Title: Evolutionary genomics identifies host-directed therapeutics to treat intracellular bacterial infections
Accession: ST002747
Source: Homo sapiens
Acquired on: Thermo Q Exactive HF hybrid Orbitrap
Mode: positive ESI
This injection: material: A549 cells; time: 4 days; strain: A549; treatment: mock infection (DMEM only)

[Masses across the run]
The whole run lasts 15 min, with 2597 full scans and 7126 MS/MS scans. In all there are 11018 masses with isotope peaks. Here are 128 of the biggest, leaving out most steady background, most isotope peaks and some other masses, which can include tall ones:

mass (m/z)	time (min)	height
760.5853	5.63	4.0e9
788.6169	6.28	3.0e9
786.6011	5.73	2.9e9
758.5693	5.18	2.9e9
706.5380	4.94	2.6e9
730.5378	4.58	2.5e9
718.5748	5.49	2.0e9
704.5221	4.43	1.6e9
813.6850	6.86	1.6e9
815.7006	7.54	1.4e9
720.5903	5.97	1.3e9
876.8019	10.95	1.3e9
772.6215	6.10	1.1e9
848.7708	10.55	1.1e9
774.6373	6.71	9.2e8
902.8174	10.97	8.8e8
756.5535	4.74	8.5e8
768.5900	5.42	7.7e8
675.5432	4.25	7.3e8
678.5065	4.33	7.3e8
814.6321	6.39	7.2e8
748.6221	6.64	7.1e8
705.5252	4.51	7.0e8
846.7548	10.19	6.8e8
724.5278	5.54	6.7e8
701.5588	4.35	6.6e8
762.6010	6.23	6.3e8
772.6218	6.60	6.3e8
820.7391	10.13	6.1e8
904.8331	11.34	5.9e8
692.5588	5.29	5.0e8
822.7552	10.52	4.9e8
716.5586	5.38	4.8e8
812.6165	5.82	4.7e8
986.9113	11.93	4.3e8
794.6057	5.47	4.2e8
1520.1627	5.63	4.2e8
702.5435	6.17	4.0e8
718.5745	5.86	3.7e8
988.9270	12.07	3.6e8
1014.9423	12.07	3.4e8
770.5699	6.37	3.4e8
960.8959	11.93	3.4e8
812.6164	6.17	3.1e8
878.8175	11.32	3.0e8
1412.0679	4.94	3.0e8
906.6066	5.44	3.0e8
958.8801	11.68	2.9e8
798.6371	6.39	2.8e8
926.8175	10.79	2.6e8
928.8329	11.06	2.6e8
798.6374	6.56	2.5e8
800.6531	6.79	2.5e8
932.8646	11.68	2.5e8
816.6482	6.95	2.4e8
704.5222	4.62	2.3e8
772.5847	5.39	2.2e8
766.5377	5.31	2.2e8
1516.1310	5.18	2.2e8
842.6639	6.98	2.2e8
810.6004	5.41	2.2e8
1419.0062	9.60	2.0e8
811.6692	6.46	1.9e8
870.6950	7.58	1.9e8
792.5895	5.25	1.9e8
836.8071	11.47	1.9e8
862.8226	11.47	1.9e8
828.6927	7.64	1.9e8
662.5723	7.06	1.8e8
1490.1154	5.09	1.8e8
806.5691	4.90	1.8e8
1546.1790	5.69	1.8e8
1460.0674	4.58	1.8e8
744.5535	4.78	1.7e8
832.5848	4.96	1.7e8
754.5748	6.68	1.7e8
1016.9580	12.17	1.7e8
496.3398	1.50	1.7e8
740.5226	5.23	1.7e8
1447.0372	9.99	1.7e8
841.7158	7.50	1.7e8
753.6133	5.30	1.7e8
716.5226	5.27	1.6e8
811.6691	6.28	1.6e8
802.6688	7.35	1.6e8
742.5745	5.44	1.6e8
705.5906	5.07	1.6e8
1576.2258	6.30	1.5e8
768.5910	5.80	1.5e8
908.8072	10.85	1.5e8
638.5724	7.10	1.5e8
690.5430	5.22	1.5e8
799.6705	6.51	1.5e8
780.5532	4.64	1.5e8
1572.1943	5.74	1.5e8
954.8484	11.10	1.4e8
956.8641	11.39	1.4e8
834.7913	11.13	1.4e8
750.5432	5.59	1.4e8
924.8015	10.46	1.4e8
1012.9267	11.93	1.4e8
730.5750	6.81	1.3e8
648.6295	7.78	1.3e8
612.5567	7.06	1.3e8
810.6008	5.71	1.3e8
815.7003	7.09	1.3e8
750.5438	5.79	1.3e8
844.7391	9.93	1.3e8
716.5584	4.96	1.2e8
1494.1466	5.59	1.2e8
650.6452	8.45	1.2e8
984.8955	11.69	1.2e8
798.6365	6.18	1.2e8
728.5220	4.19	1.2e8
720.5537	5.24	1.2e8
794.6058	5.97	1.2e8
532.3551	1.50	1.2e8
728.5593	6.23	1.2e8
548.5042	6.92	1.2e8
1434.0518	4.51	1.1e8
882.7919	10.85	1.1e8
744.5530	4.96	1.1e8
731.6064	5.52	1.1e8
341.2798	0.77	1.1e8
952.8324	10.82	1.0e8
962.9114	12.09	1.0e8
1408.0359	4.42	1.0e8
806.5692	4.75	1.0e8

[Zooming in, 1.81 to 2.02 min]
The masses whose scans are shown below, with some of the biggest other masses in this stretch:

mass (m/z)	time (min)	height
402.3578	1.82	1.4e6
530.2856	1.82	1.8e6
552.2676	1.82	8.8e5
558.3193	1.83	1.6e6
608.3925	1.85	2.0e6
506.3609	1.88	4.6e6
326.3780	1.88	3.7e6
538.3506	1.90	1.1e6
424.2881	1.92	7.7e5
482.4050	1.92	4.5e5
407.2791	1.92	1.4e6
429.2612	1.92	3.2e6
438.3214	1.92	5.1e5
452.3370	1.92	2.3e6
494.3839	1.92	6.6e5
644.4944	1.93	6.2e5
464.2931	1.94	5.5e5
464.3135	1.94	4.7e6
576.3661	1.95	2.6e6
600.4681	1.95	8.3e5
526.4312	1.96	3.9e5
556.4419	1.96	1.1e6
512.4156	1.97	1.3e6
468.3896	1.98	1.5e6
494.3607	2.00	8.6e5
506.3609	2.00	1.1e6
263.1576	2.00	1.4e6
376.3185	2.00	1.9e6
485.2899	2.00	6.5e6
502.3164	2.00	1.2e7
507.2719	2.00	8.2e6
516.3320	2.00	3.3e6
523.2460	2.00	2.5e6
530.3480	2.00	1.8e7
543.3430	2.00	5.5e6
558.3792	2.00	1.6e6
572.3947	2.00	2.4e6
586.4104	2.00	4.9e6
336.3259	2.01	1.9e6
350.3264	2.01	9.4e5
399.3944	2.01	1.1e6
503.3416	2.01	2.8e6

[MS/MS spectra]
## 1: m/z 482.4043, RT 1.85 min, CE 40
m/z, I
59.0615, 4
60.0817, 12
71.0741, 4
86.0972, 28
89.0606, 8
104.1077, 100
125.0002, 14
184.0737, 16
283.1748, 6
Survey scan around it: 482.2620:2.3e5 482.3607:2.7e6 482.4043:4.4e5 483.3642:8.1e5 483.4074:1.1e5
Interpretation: Tentative composition C25H56NO7+. Confidence 0.75. The spectrum may be mixed.

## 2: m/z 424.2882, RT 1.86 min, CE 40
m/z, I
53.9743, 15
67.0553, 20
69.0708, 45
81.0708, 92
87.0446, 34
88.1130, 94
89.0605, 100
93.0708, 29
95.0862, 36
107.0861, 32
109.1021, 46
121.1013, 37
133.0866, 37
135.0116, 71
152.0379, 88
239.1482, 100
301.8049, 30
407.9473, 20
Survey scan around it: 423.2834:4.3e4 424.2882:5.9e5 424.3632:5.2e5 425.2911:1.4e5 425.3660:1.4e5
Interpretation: Small ions: 133.0866 C6H13O3+, 109.1021 C8H13+, 107.0861 C8H11+, 95.0862 C7H11+, 93.0708 C7H9+, 89.0605 C4H9O2+, 88.1130 C5H14N+, 87.0446 C4H7O2+, 81.0708 C6H9+, 69.0708 C5H9+.

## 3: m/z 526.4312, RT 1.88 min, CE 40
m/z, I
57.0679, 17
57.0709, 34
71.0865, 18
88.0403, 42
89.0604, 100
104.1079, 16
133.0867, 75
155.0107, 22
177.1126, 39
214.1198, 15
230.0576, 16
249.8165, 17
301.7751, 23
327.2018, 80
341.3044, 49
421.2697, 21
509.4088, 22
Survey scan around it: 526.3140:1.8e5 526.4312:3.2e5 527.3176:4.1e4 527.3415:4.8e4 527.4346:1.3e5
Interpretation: Tentative composition C27H60NO8+. Confidence 0.80.
Annotated peaks:
  57.0709: C4H9+
  71.0865: C5H11+
  509.4088: C27H57O8+

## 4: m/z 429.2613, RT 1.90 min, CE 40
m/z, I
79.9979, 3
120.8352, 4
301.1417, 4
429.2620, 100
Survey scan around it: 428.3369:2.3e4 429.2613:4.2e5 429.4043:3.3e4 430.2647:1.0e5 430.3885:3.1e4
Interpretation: Ion formula C24H38NaO5+; adduct and structure open. Another ion of the same compound would help confirm this.

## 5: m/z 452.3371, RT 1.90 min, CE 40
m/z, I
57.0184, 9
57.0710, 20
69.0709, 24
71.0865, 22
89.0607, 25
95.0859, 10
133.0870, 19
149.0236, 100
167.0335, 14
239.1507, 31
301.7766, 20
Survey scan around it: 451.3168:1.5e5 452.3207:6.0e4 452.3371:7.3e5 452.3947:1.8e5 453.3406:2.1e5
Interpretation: Likely formula C26H42O5 ([M+NH4]+, ion C26H46NO5+). Confidence 0.93. Class: Benzene and substituted derivatives.
Annotated peaks:
  57.0710: C4H9+
  69.0709: C5H9+
  71.0865: C5H11+
  95.0859: C7H11+
  149.0236: C8H5O3+

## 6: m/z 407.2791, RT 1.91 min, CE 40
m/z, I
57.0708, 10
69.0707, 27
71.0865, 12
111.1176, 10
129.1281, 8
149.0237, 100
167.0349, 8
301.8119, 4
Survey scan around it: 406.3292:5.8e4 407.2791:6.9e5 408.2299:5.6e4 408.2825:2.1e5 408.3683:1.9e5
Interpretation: Likely formula C24H38O5 ([M+H]+, ion C24H39O5+). Confidence 0.97. Class: Benzene and substituted derivatives.
Annotated peaks:
  57.0708: C4H9+
  69.0707: C5H9+
  71.0865: C5H11+
  111.1176: C8H15+
  129.1281: C8H17O+
  149.0237: C8H5O3+
  167.0349: C8H7O4+

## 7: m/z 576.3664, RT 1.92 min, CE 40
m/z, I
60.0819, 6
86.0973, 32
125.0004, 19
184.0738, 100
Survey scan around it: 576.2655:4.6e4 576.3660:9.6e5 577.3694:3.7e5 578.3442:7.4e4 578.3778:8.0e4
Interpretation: Tentatively the lipid PC 21:1;O (C29H56NO9P, [M+H-H2O]+). Confidence 0.69.
Annotated peaks:
  60.0819: C3H10N+
  86.0973: C5H12N+
  125.0004: C2H6O4P+
  184.0738: C5H15NO4P+

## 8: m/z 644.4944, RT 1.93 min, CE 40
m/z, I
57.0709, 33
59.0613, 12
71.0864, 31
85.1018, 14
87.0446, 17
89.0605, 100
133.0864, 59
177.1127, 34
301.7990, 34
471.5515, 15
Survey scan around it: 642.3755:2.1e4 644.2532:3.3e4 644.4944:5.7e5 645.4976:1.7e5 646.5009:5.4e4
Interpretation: [M+NH4]+ of C32H66O11; a weak lead is CCCCCCCCCCCCOCCOCCOCCOCCOCCOCCOCCOCCOCCOCCO or something close to it. Confidence 0.60. Class: Organooxygen compounds.
Annotated peaks:
  57.0709: C4H9+
  71.0864: C5H11+
  85.1018: C6H13+
  87.0446: C4H7O2+
  89.0605: C4H9O2+
  133.0864: C6H13O3+
  177.1127: C8H17O4+

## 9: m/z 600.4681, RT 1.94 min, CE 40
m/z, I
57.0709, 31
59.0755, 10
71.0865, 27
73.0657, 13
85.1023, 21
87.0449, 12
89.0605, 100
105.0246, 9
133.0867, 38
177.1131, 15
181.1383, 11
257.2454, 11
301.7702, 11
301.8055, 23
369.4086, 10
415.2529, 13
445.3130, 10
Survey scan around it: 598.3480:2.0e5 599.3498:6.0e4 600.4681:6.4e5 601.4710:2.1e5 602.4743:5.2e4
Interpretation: Likely Polidocanol, CCCCCCCCCCCCOCCOCCOCCOCCOCCOCCOCCOCCOCCO or a close isomer (C30H62O10, [M+NH4]+). Confidence 0.79. Class: Organooxygen compounds.
Annotated peaks:
  57.0709: C4H9+
  71.0865: C5H11+
  73.0657: C4H9O+
  85.1023: C6H13+
  87.0449: C4H7O2+
  89.0605: C4H9O2+
  133.0867: C6H13O3+
  177.1131: C8H17O4+

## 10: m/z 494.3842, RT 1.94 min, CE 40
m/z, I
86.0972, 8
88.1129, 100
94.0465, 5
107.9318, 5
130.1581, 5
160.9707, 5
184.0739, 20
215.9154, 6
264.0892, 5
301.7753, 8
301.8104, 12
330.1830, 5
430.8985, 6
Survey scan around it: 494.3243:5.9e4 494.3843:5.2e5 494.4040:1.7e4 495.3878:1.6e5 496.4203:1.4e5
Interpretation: Tentative formulas, best first: C29H52NO5+, score 0.70. Under C29H52NO5+: assigned ions: 88.1129 C5H14N+, 86.0972 C5H12N+.

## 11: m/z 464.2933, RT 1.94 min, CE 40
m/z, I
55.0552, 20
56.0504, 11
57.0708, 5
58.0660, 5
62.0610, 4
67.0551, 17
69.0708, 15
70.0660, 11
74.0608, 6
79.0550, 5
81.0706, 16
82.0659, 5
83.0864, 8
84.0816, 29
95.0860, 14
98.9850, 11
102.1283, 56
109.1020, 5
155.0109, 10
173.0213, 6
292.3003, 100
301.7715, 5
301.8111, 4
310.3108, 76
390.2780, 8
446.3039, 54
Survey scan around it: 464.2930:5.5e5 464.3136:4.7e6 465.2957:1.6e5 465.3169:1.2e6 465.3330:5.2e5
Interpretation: Small ions: 109.1020 C8H13+, 102.1283 C6H16N+, 95.0860 C7H11+, 84.0816 C5H10N+, 83.0864 C6H11+, 82.0659 C5H8N+, 81.0706 C6H9+, 74.0608 C3H8NO+, 70.0660 C4H8N+, 69.0708 C5H9+, 67.0551 C5H7+, 58.0660 C3H8N+. The spectrum may be mixed.

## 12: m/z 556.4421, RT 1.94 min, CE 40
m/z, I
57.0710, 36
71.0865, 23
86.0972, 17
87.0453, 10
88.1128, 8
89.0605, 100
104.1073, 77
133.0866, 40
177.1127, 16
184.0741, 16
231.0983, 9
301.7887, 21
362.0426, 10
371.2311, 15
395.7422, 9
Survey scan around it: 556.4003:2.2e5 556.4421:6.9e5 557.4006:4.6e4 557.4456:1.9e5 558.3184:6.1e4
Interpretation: Ion formula C28H62NO9+; adduct and structure open. Confidence 0.96. Class: Organooxygen compounds.
Annotated peaks:
  57.0710: C4H9+
  71.0865: C5H11+
  87.0453: C4H7O2+
  89.0605: C4H9O2+
  133.0866: C6H13O3+
  177.1127: C8H17O4+
  371.2311: C16H35O9+

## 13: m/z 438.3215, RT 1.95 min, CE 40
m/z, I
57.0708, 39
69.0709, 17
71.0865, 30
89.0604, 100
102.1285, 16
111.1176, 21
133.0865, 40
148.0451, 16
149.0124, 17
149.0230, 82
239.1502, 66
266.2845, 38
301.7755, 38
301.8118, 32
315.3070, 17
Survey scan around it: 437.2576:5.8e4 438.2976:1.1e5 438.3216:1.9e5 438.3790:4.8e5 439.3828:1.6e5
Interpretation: Likely formula C25H40O5 ([M+NH4]+, ion C25H44NO5+). Confidence 0.79. The spectrum may be mixed.
Annotated peaks:
  57.0708: C4H9+
  69.0709: C5H9+
  71.0865: C5H11+
  111.1176: C8H15+
  315.3070: C23H39+

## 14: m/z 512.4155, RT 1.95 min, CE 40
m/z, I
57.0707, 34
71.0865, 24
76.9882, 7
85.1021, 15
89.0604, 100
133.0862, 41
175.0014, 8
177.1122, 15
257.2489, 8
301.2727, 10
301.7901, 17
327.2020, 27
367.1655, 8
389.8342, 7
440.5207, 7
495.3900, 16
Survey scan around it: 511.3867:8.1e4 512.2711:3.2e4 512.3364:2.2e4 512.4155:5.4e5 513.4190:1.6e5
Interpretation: Likely formula C26H54O8 ([M+NH4]+, ion C26H58NO8+). Confidence 0.95. Class: Organooxygen compounds.
Chance of each structure for C26H54O8 [M+NH4]+:
  Dodecylheptaglycol, CCCCCCCCCCCCOCCOCCOCCOCCOCCOCCOCCO, p=0.56
  not listed, p=0.44
Annotated peaks:
  57.0707: C4H9+
  71.0865: C5H11+
  85.1021: C6H13+
  89.0604: C4H9O2+
  133.0862: C6H13O3+
  257.2489: C16H33O2+

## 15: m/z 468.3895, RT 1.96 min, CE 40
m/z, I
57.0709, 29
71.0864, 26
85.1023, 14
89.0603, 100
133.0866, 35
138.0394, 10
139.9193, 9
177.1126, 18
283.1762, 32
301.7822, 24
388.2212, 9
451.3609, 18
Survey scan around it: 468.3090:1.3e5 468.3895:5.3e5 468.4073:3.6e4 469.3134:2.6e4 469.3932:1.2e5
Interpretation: Likely formula C24H50O7 ([M+NH4]+, ion C24H54NO7+). Confidence 0.96. Class: Organooxygen compounds.
Chance of each structure for C24H50O7 [M+NH4]+:
  Hexaethylene glycol monododecyl ether, CCCCCCCCCCCCOCCOCCOCCOCCOCCOCCO, p=0.56
  not listed, p=0.44
Annotated peaks:
  57.0709: C4H9+
  71.0864: C5H11+
  85.1023: C6H13+
  283.1762: C12H27O7+

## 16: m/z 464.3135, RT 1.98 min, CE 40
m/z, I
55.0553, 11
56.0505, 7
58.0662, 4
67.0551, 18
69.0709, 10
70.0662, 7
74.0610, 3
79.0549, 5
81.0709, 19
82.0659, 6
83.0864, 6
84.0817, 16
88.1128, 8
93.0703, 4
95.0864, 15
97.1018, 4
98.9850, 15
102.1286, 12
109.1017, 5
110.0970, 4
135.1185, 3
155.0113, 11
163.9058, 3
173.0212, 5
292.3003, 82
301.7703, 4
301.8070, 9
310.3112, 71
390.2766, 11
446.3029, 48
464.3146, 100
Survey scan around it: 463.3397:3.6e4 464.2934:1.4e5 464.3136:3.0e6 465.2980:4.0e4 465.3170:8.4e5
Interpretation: Likely formula C23H46NO6P ([M+H]+, ion C23H47NO6P+).

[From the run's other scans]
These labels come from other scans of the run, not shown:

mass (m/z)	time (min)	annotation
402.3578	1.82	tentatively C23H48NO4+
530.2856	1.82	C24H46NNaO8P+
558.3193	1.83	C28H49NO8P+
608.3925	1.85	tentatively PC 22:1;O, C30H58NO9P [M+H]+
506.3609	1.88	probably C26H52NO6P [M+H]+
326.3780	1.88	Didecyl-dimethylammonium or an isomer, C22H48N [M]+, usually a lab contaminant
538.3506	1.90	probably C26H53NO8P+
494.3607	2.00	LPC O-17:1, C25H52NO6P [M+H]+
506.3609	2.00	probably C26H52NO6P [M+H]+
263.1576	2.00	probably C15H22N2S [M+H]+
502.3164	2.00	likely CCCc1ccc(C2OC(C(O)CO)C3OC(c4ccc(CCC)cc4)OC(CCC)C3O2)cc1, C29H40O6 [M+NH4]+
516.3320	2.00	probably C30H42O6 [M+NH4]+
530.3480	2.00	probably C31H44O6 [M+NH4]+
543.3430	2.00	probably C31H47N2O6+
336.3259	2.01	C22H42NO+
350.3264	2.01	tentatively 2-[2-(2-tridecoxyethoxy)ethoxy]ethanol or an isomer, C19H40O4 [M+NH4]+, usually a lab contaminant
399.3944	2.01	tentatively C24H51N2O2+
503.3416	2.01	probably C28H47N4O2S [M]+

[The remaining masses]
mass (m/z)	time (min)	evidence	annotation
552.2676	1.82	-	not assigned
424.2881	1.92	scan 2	not assigned
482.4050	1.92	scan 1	tentatively C25H56NO7+ (the spectrum may be mixed)
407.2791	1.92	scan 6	probably C24H38O5 [M+H]+
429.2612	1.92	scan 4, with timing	probably [M+Na]+ of the molecule that gives 407.2791 (C24H38O5)
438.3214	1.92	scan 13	probably C25H40O5 [M+NH4]+ (the spectrum may be mixed)
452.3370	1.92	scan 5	probably C26H42O5 [M+NH4]+
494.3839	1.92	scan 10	not assigned
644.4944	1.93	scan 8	tentatively CCCCCCCCCCCCOCCOCCOCCOCCOCCOCCOCCOCCOCCOCCO or an isomer, C32H66O11 [M+NH4]+, usually a lab contaminant
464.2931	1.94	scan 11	not assigned
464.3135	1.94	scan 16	probably C23H46NO6P [M+H]+
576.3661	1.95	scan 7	tentatively PC 21:1;O, C29H56NO9P [M+H-H2O]+
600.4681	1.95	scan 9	likely Polidocanol or an isomer, C30H62O10 [M+NH4]+, usually a lab contaminant
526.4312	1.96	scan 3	tentatively C27H60NO8+
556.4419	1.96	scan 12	C28H62NO9+
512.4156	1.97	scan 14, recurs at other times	probably C26H54O8 [M+NH4]+ (perhaps background, or a peak's tail)
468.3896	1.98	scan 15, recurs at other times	probably C24H50O7 [M+NH4]+ (perhaps background, or a peak's tail)
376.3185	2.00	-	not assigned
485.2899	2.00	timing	probably [M+H]+ of the molecule that gives 502.3164 (C29H40O6)
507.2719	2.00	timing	probably [M+Na]+ of the molecule that gives 502.3164 (C29H40O6)
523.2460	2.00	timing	probably [M+K]+ of the molecule that gives 502.3164 (C29H40O6)
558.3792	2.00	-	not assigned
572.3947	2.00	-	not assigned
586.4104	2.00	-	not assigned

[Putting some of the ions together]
- At 1.92 min, 2 masses probably come from one molecule, C24H38O5: 407.2791 [M+H]+ and 429.2612 [M+Na]+.
- At 2.00 min, 4 masses probably come from one molecule, likely CCCc1ccc(C2OC(C(O)CO)C3OC(c4ccc(CCC)cc4)OC(CCC)C3O2)cc1 (C29H40O6): 502.3164 [M+NH4]+, 485.2899 [M+H]+, 507.2719 [M+Na]+ and 523.2460 [M+K]+.